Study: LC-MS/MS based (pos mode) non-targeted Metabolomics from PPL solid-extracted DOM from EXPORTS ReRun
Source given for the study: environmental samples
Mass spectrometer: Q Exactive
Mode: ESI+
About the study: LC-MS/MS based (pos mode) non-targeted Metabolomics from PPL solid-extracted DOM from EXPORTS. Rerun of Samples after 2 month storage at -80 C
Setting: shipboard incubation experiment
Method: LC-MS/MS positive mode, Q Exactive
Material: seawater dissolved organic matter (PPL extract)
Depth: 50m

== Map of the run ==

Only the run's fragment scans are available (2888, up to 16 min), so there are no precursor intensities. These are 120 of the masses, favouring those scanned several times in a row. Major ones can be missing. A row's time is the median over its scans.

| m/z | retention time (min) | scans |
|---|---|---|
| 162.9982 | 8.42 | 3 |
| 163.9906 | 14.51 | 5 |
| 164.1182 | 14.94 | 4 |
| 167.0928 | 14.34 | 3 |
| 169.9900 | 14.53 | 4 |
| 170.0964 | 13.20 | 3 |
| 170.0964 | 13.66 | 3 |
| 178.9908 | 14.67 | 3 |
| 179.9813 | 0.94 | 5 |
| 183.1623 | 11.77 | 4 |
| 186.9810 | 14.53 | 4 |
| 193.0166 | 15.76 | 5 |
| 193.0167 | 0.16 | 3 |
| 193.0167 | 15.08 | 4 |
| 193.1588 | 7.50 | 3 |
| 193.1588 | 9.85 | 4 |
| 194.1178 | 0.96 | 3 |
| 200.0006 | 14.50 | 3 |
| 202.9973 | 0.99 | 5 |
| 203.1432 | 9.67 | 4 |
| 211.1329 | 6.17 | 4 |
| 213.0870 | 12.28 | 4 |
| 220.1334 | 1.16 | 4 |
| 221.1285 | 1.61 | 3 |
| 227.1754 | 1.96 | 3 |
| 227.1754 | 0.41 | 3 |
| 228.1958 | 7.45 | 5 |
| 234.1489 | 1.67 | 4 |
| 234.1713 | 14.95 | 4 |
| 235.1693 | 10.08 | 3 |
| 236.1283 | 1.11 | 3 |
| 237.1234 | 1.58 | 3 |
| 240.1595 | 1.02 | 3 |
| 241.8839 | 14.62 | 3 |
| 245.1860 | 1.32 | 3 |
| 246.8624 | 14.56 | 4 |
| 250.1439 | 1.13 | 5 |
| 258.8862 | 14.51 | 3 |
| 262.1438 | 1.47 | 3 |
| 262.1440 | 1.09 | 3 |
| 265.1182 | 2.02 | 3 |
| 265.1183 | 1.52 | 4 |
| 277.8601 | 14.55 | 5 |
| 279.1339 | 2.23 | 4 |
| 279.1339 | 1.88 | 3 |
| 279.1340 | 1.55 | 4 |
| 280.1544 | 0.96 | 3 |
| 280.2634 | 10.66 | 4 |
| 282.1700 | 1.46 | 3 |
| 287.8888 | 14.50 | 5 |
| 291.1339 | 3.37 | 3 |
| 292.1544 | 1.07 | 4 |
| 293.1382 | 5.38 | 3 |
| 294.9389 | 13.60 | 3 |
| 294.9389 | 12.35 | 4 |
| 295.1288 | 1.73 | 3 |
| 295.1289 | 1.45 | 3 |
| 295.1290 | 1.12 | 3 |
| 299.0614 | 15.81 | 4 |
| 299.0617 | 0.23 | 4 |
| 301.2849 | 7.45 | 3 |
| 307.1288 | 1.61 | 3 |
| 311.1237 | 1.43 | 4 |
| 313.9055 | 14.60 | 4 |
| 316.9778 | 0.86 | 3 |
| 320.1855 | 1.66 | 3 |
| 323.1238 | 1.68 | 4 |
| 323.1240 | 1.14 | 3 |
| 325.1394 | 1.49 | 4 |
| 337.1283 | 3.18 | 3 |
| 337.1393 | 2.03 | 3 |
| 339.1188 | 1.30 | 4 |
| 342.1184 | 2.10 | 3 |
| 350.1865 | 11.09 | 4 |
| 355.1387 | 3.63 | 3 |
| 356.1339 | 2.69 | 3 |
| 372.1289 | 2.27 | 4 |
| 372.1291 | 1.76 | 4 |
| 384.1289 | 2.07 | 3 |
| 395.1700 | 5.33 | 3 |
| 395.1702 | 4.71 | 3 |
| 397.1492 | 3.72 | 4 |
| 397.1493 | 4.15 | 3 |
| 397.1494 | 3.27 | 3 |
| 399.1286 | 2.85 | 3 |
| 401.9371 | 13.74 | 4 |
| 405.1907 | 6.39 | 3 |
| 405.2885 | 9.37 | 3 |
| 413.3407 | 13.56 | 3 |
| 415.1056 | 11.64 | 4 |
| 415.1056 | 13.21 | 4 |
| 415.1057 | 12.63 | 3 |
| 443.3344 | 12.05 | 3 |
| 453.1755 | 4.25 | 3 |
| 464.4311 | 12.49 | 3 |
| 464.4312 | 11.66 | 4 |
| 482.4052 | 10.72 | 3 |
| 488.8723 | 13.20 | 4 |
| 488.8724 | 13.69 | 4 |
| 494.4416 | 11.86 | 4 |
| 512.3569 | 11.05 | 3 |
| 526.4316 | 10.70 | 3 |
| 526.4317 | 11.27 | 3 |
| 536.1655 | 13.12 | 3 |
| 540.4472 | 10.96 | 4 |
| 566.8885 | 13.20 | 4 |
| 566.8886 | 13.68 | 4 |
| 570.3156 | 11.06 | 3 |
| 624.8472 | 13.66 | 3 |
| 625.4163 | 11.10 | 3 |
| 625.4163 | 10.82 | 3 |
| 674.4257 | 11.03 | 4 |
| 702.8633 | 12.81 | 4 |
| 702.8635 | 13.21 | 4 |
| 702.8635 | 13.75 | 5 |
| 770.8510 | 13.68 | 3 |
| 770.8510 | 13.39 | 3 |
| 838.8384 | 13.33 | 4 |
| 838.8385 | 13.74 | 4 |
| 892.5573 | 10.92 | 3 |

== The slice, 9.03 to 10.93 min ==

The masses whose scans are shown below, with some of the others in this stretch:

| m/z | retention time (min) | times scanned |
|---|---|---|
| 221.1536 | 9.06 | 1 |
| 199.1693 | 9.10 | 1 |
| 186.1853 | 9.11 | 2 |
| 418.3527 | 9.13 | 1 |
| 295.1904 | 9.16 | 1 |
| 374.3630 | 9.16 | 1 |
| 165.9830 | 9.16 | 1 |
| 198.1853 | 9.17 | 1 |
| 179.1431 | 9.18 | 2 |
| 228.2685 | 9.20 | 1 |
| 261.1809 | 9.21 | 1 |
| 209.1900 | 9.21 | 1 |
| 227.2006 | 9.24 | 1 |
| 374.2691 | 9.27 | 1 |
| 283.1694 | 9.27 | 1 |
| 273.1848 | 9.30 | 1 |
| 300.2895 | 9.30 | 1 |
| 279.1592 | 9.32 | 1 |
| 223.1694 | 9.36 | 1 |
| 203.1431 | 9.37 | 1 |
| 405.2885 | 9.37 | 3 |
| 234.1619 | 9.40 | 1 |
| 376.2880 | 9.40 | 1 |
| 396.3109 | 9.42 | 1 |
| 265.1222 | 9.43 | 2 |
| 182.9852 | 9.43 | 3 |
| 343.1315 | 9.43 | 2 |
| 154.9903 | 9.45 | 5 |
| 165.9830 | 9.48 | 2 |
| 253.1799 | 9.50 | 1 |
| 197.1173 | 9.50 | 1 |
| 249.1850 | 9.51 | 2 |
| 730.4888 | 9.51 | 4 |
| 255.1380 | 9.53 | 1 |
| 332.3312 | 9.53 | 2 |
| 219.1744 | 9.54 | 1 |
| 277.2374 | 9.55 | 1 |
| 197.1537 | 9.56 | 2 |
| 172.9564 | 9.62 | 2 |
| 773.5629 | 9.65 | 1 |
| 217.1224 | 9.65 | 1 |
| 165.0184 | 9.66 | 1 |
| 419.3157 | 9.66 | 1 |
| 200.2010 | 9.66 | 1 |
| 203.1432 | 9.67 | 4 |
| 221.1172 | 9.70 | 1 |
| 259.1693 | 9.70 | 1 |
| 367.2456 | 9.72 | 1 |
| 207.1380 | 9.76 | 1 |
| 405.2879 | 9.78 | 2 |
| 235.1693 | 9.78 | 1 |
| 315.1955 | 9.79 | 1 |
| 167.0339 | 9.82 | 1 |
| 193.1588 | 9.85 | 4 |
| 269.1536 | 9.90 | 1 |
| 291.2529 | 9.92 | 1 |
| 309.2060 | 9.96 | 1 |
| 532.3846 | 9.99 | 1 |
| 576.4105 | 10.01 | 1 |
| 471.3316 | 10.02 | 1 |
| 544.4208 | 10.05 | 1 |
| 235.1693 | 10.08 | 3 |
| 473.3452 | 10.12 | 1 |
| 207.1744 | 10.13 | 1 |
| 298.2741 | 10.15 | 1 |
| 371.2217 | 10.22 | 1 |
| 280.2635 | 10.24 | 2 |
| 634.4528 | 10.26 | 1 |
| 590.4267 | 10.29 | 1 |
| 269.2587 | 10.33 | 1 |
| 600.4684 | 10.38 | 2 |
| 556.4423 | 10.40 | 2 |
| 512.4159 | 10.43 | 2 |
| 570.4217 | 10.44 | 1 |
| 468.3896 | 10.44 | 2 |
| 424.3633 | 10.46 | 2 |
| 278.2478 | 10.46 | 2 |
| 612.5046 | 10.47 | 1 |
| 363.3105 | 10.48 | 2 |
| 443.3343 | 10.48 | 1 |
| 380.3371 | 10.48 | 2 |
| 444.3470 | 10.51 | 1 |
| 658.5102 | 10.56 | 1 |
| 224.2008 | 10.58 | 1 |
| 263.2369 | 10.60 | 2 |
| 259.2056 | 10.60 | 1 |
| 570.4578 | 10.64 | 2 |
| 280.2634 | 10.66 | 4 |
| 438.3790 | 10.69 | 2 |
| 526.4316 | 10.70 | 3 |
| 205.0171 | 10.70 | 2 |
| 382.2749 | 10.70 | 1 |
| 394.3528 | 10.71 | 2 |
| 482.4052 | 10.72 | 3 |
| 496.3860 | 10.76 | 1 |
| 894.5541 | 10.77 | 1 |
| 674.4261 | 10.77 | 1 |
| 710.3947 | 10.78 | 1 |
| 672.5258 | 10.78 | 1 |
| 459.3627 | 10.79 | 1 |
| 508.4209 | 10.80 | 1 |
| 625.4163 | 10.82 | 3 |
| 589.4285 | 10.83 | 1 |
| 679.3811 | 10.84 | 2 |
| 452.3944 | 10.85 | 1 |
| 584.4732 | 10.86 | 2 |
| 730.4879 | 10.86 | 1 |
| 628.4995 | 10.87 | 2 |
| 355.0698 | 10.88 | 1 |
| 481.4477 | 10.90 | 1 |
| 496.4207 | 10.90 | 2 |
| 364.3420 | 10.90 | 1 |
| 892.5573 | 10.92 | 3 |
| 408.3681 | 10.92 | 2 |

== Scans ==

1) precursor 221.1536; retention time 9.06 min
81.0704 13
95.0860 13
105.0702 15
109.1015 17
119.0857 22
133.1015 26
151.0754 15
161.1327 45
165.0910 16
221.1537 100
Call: Ion formula C14H21O2+; adduct and structure open.
Peaks: 81.0704 C6H9+ | 95.0860 C7H11+ | 105.0702 C8H9+ | 109.1015 C8H13+ | 119.0857 C9H11+ | 133.1015 C10H13+ (loss of C4H8O2) | 151.0754 C9H11O2+ (loss of C5H10) | 161.1327 C12H17+ (loss of C2H4O2) | 165.0910 C10H13O2+ (loss of C4H8) | 221.1537 C14H21O2+ precursor

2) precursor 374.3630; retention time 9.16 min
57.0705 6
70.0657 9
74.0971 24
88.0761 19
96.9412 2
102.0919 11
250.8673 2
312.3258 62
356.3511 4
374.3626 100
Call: Ion formula C22H48NO3+; adduct and structure open.
Peaks: 57.0705 C4H9+ | 70.0657 C4H8N+ | 74.0971 C4H12N+ | 88.0761 C4H10NO+ | 102.0919 C5H12NO+ | 374.3626 C22H48NO3+ precursor

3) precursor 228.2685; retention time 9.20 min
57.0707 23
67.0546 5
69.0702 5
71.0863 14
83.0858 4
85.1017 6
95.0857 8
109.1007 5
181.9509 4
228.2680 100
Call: Ion formula C15H34N+; adduct and structure open.
Peaks: 57.0707 C4H9+ | 69.0702 C5H9+ | 71.0863 C5H11+ | 83.0858 C6H11+ | 85.1017 C6H13+ | 228.2680 C15H34N+ precursor

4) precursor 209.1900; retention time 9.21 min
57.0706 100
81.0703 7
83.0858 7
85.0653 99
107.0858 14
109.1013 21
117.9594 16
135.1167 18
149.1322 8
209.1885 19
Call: Ion formula C14H25O+; adduct and structure open.
Peaks: 57.0706 C4H9+ | 81.0703 C6H9+ | 83.0858 C6H11+ | 85.0653 C5H9O+ | 107.0858 C8H11+ | 109.1013 C8H13+ | 135.1167 C10H15+ (loss of C4H10O) | 149.1322 C11H17+ (loss of C3H8O) | 209.1885 C14H25O+ precursor

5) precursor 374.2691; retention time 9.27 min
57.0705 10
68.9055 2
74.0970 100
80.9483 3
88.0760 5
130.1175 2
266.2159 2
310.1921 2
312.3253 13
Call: Ion formula C23H36NO3+; adduct and structure open.
Peaks: 57.0705 C4H9+ | 74.0970 C4H12N+ | 88.0760 C4H10NO+
Ranked candidates for C23H35NO3 [M+H]+: CC(C)CNC(=O)C1CC2C3CCC4OC(=O)C=CC4(C)C3CCC2(C)C1: 0.04 | CC(C)CNC(=O)C1CCC2C3CCC4OC(=O)C=CC4(C)C3CCC12C: 0.04 | CC(C)CNC(=O)CCCCCCCCCC=Cc1ccc2c(c1)OCO2 (in silico): 0.04 | not listed: 0.88

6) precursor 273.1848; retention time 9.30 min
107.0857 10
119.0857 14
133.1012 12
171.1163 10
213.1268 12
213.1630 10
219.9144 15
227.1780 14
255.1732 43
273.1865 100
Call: Tentative composition C18H25O2+.
Peaks: 107.0857 C8H11+ | 119.0857 C9H11+ | 133.1012 C10H13+ | 273.1865 C18H25O2+ precursor

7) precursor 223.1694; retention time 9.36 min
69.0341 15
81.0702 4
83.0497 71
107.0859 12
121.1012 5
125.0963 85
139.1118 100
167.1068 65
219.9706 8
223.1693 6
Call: Ion C14H23O2+, likely [M+H]+ of C14H22O2; structure open.
Peaks: 69.0341 C4H5O+ | 81.0702 C6H9+ | 83.0497 C5H7O+ | 107.0859 C8H11+ | 121.1012 C9H13+ | 125.0963 C8H13O+ (loss of C6H10O) | 139.1118 C9H15O+ (loss of C5H8O) | 167.1068 C10H15O2+ (loss of C4H8) | 223.1693 C14H23O2+ precursor
Ranked candidates for C14H22O2 [M+H]+: 2,11-dimethyldodeca-2,10-diene-4,9-dione, CC(C)=CC(=O)CCCCC(=O)C=C(C)C: 0.17 | CC(C)=CC(=O)CC(C)CC(=O)C=C(C)C (in silico): 0.09 | 3,5,5-trimethyl-4-(3-oxopentyl)cyclohex-2-en-1-one, CCC(=O)CCC1C(C)=CC(=O)CC1(C)C: 0.03 | not listed: 0.71

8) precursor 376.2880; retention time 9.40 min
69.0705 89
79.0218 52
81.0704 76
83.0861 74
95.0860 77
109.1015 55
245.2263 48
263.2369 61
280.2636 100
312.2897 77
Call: Candidate ion formulas, none certain: C20H42NO3S+ 0.65. If right, neutral C20H41NO3S, [M+H]+. Assuming C20H42NO3S+: assigned product ions: 312.2897 C19H38NO2+, 280.2636 C18H34NO+, 263.2369 C18H31O+, 245.2263 C18H29+, 109.1015 C8H13+, 95.0860 C7H11+, 83.0861 C6H11+, 81.0704 C6H9+, 79.0218 C2H7OS+, 69.0705 C5H9+.

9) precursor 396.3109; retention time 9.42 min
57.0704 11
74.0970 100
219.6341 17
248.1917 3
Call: Ion formula C23H42NO4+; adduct and structure open.
Peaks: 57.0704 C4H9+ | 74.0970 C4H12N+

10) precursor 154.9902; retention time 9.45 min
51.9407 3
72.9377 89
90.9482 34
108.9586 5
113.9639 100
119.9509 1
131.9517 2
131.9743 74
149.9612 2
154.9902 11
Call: Likely inorganic or metal-containing ion.

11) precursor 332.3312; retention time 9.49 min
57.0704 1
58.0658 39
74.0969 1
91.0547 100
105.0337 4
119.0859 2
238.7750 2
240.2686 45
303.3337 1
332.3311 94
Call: Ion formula C23H42N+; adduct and structure open. Class: Benzene and substituted derivatives.
Peaks: 58.0658 C3H8N+ | 91.0547 C7H7+ | 240.2686 C16H34N+ (loss of C7H8) | 332.3311 C23H42N+ precursor

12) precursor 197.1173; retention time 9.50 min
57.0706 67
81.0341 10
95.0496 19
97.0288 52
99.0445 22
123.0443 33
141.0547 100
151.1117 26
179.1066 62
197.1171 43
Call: Ion formula C11H17O3+; adduct and structure open.
Peaks: 57.0706 C4H9+ | 81.0341 C5H5O+ | 95.0496 C6H7O+ | 97.0288 C5H5O2+ | 99.0445 C5H7O2+ (loss of C6H10O) | 123.0443 C7H7O2+ (loss of C4H10O) | 141.0547 C7H9O3+ (loss of C4H8) | 151.1117 C10H15O+ (loss of CH2O2) | 179.1066 C11H15O2+ (loss of H2O) | 197.1171 C11H17O3+ precursor

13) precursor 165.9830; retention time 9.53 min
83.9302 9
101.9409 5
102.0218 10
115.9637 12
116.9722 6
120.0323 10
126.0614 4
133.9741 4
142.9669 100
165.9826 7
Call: Likely inorganic or metal-containing ion.

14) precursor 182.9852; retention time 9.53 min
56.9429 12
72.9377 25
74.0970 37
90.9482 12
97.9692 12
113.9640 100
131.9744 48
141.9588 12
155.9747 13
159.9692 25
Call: Likely inorganic or metal-containing ion.

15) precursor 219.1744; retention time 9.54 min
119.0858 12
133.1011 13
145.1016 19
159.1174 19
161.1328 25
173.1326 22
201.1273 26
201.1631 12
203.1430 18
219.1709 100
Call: Losses from the precursor: C2H6O to 173.1326. By mass alone: 173.1326 C13H17+, 161.1328 C12H17+, 159.1174 C12H15+, 145.1016 C11H13+, 133.1011 C10H13+, 119.0858 C9H11+.

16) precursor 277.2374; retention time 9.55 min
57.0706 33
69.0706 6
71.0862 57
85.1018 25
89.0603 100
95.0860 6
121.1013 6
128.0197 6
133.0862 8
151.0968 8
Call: [M+H]+ of C15H32O4; best candidate, uncertain: 2-[2-(2-nonoxyethoxy)ethoxy]ethanol, CCCCCCCCCOCCOCCOCCO. Class: Organooxygen compounds.
Peaks: 57.0706 C4H9+ | 69.0706 C5H9+ | 71.0862 C5H11+ | 85.1018 C6H13+ | 95.0860 C7H11+ | 121.1013 C9H13+ | 151.0968 C6H15O4+
Ranked candidates for C15H32O4 [M+H]+: 2-[2-(2-nonoxyethoxy)ethoxy]ethanol, CCCCCCCCCOCCOCCOCCO: 0.61 | not listed: 0.39

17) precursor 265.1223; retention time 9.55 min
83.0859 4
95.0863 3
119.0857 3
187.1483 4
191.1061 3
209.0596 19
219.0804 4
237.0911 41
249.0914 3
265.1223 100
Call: Ion C18H17O2+, likely [M+H]+ of C18H16O2; structure open.
Peaks: 83.0859 C6H11+ | 95.0863 C7H11+ | 119.0857 C9H11+ | 209.0596 C14H9O2+ (loss of C4H8) | 219.0804 C16H11O+ (loss of C2H6O) | 237.0911 C16H13O2+ (loss of C2H4) | 249.0914 C17H13O2+ (loss of CH4) | 265.1223 C18H17O2+ precursor
Ranked candidates for C18H16O2 [M+H]+: 1,2-diethylanthracene-9,10-dione, CCc1ccc2c(c1CC)C(=O)c1ccccc1C2=O: 0.12 | 1,3-diethylanthracene-9,10-dione, CCc1cc(CC)c2c(c1)C(=O)c1ccccc1C2=O: 0.04 | 2,3-diethylanthracene-9,10-dione, CCc1cc2c(cc1CC)C(=O)c1ccccc1C2=O: 0.04 | not listed: 0.80

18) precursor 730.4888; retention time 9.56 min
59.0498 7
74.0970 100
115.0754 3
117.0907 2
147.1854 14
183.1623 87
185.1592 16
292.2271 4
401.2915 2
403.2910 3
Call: Candidate ion formulas, none certain: C42H68NO9+ 0.63. If right, neutral C42H67NO9, [M+H]+. Assuming C42H68NO9+: assigned product ions: 74.0970 C4H12N+, 59.0498 C3H7O+.

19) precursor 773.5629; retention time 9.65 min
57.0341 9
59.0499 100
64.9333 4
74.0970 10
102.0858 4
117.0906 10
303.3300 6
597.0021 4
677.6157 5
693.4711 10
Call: Tentative composition C39H81O14+. Another ion of the same compound would help confirm this.
Peaks: 57.0341 C3H5O+ | 59.0499 C3H7O+ | 117.0906 C6H13O2+

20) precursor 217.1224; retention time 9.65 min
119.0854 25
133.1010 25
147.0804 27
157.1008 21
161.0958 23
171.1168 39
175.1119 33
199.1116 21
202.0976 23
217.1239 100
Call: Ion formula C14H17O2+; adduct and structure open. A better scan would help confirm this.
Peaks: 119.0854 C9H11+ (loss of C5H6O2) | 133.1010 C10H13+ (loss of C4H4O2) | 147.0804 C10H11O+ (loss of C4H6O) | 157.1008 C12H13+ (loss of C2H4O2) | 161.0958 C11H13O+ (loss of C3H4O) | 171.1168 C13H15+ (loss of CH2O2) | 175.1119 C12H15O+ (loss of C2H2O) | 199.1116 C14H15O+ (loss of H2O) | 217.1239 C14H17O2+ precursor

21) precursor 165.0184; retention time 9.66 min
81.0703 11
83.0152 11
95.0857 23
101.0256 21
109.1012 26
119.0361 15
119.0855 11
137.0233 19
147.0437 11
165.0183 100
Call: Losses from the precursor: CO to 137.0233. By mass alone: 137.0233 C7H5O3+.

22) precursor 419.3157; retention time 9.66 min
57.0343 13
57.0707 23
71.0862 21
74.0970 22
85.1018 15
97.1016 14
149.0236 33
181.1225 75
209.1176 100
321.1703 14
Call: Ion formula C26H43O4+; adduct and structure open.
Peaks: 57.0343 C3H5O+ | 57.0707 C4H9+ | 71.0862 C5H11+ | 85.1018 C6H13+ | 97.1016 C7H13+ | 149.0236 C8H5O3+ | 181.1225 C11H17O2+ | 209.1176 C12H17O3+

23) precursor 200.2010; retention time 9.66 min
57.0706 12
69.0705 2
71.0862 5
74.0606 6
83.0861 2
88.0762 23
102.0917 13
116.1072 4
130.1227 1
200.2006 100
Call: [M+H]+ of C12H25NO; probably Dodecanamide, CCCCCCCCCCCC(N)=O or a near isomer. Class: Fatty Acyls.
Peaks: 57.0706 C4H9+ | 69.0705 C5H9+ | 71.0862 C5H11+ | 74.0606 C3H8NO+ | 83.0861 C6H11+ | 88.0762 C4H10NO+ | 102.0917 C5H12NO+ (loss of C7H14) | 116.1072 C6H14NO+ (loss of C6H12) | 130.1227 C7H16NO+ (loss of C5H10) | 200.2006 C12H26NO+ precursor

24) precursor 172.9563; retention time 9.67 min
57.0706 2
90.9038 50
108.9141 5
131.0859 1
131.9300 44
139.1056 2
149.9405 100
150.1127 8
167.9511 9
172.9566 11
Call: Likely inorganic or metal-containing ion.

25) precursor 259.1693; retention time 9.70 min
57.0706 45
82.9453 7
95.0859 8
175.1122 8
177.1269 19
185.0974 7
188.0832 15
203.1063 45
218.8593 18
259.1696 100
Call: Ion formula C17H23O2+; adduct and structure open.

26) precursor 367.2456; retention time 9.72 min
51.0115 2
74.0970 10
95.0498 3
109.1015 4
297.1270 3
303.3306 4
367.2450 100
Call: Tentative composition C19H36NaO5+. Another ion of the same compound would help confirm this.

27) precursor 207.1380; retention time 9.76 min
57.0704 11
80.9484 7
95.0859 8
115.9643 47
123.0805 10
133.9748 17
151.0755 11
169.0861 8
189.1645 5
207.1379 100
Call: Ion formula C13H19O2+; adduct and structure open.

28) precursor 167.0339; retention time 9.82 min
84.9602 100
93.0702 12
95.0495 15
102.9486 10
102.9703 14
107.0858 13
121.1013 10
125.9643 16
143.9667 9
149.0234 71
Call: Ion C8H7O4+, likely [M+H]+ of C8H6O4; structure open. Much of the strong signal is not assigned to this ion.

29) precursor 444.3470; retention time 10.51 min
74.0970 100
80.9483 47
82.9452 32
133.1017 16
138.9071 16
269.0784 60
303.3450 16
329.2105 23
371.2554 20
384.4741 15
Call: By mass alone: 133.1017 C10H13+, 74.0970 C4H12N+.

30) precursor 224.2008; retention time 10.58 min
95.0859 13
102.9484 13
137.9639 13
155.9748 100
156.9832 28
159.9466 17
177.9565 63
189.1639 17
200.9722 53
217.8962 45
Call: Tentative composition C14H26NO+. This spectrum alone may not be enough to confirm it. Much of the strong signal is not assigned to this ion.

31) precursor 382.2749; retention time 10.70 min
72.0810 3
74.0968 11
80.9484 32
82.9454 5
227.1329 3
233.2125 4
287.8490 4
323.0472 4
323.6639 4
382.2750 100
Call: By mass alone: 74.0968 C4H12N+, 72.0810 C4H10N+.

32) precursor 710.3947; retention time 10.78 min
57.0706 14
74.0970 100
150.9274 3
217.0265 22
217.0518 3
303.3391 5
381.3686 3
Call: By mass alone: 74.0970 C4H12N+, 57.0706 C4H9+.

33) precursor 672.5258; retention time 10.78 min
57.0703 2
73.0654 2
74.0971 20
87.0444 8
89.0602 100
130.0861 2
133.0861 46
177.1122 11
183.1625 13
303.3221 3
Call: [M+NH4]+ of C34H70O11; probably CCCCCCCCCCCCCCOCCOCCOCCOCCOCCOCCOCCOCCOCCOCCO or a near isomer. Class: Organooxygen compounds.
Peaks: 87.0444 C4H7O2+ | 89.0602 C4H9O2+ | 133.0861 C6H13O3+ | 177.1122 C8H17O4+

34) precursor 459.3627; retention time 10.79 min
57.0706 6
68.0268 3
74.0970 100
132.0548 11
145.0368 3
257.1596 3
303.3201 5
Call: By mass alone: 74.0970 C4H12N+, 57.0706 C4H9+.

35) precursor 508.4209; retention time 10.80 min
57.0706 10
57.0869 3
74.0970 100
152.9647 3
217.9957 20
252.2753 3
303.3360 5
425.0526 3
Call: Tentative composition C27H58NO7+. Another ion of the same compound would help confirm this.
Peaks: 57.0706 C4H9+ | 74.0970 C4H12N+

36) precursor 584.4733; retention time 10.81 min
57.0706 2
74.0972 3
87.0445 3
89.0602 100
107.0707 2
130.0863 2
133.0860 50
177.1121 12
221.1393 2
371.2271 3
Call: [M+NH4]+ of C30H62O9; a weak lead is CCCCCCCCCCCCCCOCCOCCOCCOCCOCCOCCOCCOCCO or something close to it. Class: Organooxygen compounds.
Peaks: 89.0602 C4H9O2+ | 133.0860 C6H13O3+ | 177.1121 C8H17O4+

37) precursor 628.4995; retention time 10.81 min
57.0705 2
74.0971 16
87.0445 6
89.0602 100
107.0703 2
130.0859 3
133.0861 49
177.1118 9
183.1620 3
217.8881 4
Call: [M+NH4]+ of C32H66O10; a weak lead is CCCCCCCCCCCCCCOCCOCCOCCOCCOCCOCCOCCOCCOCCO or something close to it. Class: Organooxygen compounds.
Peaks: 87.0445 C4H7O2+ | 89.0602 C4H9O2+ | 133.0861 C6H13O3+ | 177.1118 C8H17O4+

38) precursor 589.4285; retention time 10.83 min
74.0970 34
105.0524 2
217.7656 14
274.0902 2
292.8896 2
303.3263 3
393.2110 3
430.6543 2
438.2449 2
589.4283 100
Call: Elutes with scan 36, and together they fit one molecule, C30H62O9, as [M+NH4]+ there and [M+Na]+ here. The ion is then C30H62NaO9+.

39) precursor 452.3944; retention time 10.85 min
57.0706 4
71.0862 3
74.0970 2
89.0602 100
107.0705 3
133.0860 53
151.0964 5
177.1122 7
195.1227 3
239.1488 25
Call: [M+NH4]+ of C24H50O6; probably CCCCCCCCCCCCCCOCCOCCOCCOCCOCCO or a near isomer. Class: Organooxygen compounds.
Peaks: 151.0964 C6H15O4+ | 239.1488 C10H23O6+

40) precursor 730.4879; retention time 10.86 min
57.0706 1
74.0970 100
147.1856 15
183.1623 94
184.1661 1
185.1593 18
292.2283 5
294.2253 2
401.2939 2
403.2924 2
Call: Candidate ion formulas, none certain: C42H68NO9+ 0.29. By mass alone: 74.0970 C4H12N+.

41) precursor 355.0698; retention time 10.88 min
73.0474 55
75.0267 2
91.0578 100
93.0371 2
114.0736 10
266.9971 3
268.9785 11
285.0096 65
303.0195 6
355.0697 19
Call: Likely siloxane background ion.

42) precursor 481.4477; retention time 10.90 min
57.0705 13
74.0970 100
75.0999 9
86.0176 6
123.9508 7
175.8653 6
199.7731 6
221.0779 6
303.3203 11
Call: Candidate ion formulas, none certain: C28H57N4O2+ 0.18. By mass alone: 74.0970 C4H12N+, 57.0705 C4H9+.

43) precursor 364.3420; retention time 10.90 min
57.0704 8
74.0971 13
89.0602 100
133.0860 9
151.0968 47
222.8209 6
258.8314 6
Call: Ion C20H46NO4+, likely [M+NH4]+ of C20H42O4; structure open. Class: Organooxygen compounds.
Peaks: 57.0704 C4H9+ | 151.0968 C6H15O4+
Ranked candidates for C20H42O4 [M+NH4]+: 2-[2-(2-tetradecoxyethoxy)ethoxy]ethanol, CCCCCCCCCCCCCCOCCOCCOCCO: 0.51 | 2-[2-(2-tetradecan-2-yloxyethoxy)ethoxy]ethanol, CCCCCCCCCCCCC(C)OCCOCCOCCO: 0.05 | not listed: 0.44

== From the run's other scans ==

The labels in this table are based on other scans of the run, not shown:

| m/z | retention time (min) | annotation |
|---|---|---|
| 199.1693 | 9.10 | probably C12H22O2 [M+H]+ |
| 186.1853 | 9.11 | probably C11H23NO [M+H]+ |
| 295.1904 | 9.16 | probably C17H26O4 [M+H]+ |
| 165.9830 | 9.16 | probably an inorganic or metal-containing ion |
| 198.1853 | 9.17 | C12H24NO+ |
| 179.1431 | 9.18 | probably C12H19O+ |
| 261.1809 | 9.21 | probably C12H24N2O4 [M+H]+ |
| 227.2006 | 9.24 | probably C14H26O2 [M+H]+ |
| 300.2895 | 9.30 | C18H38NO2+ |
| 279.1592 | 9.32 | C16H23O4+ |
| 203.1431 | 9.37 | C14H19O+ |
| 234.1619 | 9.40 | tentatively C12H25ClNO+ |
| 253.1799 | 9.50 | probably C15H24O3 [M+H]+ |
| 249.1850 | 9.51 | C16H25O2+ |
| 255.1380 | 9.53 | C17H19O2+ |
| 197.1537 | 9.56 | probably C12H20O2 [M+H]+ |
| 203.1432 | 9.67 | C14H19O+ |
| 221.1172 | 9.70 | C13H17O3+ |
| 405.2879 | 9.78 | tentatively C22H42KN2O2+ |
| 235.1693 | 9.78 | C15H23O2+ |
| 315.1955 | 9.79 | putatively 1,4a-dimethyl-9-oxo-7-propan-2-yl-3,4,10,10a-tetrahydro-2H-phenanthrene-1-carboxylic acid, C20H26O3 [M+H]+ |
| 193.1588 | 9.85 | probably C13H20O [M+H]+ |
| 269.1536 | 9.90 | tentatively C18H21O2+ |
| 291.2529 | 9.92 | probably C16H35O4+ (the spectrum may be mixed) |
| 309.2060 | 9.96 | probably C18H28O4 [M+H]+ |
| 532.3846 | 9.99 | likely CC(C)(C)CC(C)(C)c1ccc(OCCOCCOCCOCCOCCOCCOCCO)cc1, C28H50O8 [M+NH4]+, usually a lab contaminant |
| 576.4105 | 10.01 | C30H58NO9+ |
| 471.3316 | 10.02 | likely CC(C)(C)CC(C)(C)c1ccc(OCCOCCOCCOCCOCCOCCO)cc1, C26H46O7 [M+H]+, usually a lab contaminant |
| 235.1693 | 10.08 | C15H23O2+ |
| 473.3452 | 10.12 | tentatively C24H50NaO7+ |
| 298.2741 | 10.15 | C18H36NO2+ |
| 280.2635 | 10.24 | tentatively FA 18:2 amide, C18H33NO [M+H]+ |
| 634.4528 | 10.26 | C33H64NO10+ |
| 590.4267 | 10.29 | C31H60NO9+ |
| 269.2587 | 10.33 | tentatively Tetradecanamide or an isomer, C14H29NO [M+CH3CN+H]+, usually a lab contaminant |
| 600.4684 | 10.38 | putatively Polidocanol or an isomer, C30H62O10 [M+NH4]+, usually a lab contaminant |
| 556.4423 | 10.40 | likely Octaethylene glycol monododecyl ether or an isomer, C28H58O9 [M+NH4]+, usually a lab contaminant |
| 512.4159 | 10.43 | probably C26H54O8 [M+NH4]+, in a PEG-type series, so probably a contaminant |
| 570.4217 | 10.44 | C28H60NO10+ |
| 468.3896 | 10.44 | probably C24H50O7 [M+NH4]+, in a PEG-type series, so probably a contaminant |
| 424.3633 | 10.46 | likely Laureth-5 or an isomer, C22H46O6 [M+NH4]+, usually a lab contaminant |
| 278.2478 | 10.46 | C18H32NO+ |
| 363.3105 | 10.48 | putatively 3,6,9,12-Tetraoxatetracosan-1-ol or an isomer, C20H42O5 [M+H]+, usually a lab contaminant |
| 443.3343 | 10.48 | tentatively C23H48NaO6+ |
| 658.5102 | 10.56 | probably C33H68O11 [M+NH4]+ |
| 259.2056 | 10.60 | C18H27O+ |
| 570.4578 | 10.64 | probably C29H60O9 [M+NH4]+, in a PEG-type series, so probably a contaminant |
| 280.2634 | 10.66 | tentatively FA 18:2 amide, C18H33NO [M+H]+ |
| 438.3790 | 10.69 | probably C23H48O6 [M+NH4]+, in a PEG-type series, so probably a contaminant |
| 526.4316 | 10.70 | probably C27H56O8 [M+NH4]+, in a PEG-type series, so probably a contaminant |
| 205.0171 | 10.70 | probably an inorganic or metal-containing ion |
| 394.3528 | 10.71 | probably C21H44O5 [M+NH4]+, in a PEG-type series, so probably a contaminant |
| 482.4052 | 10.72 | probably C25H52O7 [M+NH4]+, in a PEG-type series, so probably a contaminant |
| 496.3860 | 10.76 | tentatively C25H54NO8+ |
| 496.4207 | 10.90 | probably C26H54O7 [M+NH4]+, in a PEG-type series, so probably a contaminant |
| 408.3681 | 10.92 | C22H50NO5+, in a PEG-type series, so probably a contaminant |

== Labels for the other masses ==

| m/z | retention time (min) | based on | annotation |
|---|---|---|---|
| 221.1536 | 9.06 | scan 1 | C14H21O2+ |
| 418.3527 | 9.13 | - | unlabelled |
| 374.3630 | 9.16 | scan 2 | C22H48NO3+ |
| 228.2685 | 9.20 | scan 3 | C15H34N+ |
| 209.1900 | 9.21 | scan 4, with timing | probably [M+H-H2O]+ of the molecule that gives 227.2006 (C14H26O2) |
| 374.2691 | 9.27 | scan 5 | C23H36NO3+ |
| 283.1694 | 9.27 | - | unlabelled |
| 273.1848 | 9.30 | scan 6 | tentatively C18H25O2+ |
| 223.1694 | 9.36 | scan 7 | probably C14H22O2 [M+H]+ |
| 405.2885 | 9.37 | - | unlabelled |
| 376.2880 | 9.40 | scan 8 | unlabelled |
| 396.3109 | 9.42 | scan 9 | C23H42NO4+ |
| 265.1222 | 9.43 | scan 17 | probably C18H16O2 [M+H]+ |
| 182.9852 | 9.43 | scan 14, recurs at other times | probably an inorganic or metal-containing ion (perhaps background, or a peak's tail) |
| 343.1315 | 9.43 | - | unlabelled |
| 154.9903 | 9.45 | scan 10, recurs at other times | probably an inorganic or metal-containing ion (perhaps background, or a peak's tail) |
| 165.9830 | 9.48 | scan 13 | probably an inorganic or metal-containing ion |
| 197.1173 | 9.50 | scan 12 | C11H17O3+ |
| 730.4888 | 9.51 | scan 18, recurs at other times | unlabelled (perhaps background, or a peak's tail) |
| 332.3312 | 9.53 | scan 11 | C23H42N+ |
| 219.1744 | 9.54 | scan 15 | unlabelled |
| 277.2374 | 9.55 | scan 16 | tentatively 2-[2-(2-nonoxyethoxy)ethoxy]ethanol, C15H32O4 [M+H]+, usually a lab contaminant |
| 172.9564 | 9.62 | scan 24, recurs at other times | probably an inorganic or metal-containing ion (perhaps background, or a peak's tail) |
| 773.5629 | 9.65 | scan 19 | tentatively C39H81O14+ |
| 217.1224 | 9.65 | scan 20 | probably C14H17O2+ |
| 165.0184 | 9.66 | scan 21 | unlabelled |
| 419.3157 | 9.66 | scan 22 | C26H43O4+ |
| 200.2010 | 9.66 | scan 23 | likely Dodecanamide or an isomer, C12H25NO [M+H]+, usually a lab contaminant |
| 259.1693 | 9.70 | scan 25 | probably C17H23O2+ |
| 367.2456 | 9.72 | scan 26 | tentatively C19H36NaO5+ |
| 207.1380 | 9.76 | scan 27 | probably C13H19O2+ |
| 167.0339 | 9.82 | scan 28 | probably C8H6O4 [M+H]+ (the spectrum may be mixed) |
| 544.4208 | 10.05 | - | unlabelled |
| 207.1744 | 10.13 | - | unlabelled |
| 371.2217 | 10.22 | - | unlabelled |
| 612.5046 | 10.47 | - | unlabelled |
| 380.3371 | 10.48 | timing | probably [M+NH4]+ of the molecule that gives 363.3105 (putatively 3,6,9,12-Tetraoxatetracosan-1-ol or an isomer), usually a lab contaminant |
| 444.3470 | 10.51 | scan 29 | unlabelled |
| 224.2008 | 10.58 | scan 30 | tentatively C14H26NO+ (the spectrum may be mixed) |
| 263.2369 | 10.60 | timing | probably [M+H-NH3]+ of the molecule that gives 280.2634 (tentatively FA 18:2 amide) |
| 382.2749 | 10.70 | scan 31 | unlabelled |
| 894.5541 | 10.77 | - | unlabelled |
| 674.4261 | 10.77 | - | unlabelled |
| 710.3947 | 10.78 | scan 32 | unlabelled |
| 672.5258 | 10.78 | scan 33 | likely CCCCCCCCCCCCCCOCCOCCOCCOCCOCCOCCOCCOCCOCCOCCO or an isomer, C34H70O11 [M+NH4]+, usually a lab contaminant |
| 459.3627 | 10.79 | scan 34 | unlabelled |
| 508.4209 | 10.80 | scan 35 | tentatively C27H58NO7+ |
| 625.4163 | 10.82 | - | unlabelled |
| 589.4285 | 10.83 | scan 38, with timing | probably [M+Na]+ of the molecule that gives 584.4732 (tentatively CCCCCCCCCCCCCCOCCOCCOCCOCCOCCOCCOCCOCCO or an isomer), usually a lab contaminant |
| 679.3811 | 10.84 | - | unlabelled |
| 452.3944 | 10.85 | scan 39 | likely CCCCCCCCCCCCCCOCCOCCOCCOCCOCCO or an isomer, C24H50O6 [M+NH4]+, usually a lab contaminant |
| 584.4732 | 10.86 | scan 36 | tentatively CCCCCCCCCCCCCCOCCOCCOCCOCCOCCOCCOCCOCCO or an isomer, C30H62O9 [M+NH4]+, usually a lab contaminant |
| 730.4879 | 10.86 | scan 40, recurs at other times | unlabelled (perhaps background, or a peak's tail) |
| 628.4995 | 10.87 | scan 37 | tentatively CCCCCCCCCCCCCCOCCOCCOCCOCCOCCOCCOCCOCCOCCO or an isomer, C32H66O10 [M+NH4]+, usually a lab contaminant |
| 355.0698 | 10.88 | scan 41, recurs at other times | probably a siloxane background ion (perhaps background, or a peak's tail) |
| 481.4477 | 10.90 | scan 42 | unlabelled |
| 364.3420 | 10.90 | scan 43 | probably C20H42O4 [M+NH4]+, in a PEG-type series, so probably a contaminant |
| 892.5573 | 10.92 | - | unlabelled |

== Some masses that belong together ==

- At 9.24 min, 2 masses probably come from one molecule, C14H26O2: 227.2006 [M+H]+ and 209.1900 [M+H-H2O]+.
- At 10.48 min, 2 masses probably come from one molecule, putatively 3,6,9,12-Tetraoxatetracosan-1-ol or an isomer (C20H42O5), usually a lab contaminant: 363.3105 [M+H]+ and 380.3371 [M+NH4]+.
- At 10.66 min, 2 masses probably come from one molecule, tentatively FA 18:2 amide (C18H33NO): 280.2634 [M+H]+ and 263.2369 [M+H-NH3]+.
- At 10.86 min, 2 masses probably come from one molecule, tentatively CCCCCCCCCCCCCCOCCOCCOCCOCCOCCOCCOCCOCCO or an isomer (C30H62O9), usually a lab contaminant: 584.4732 [M+NH4]+ and 589.4285 [M+Na]+.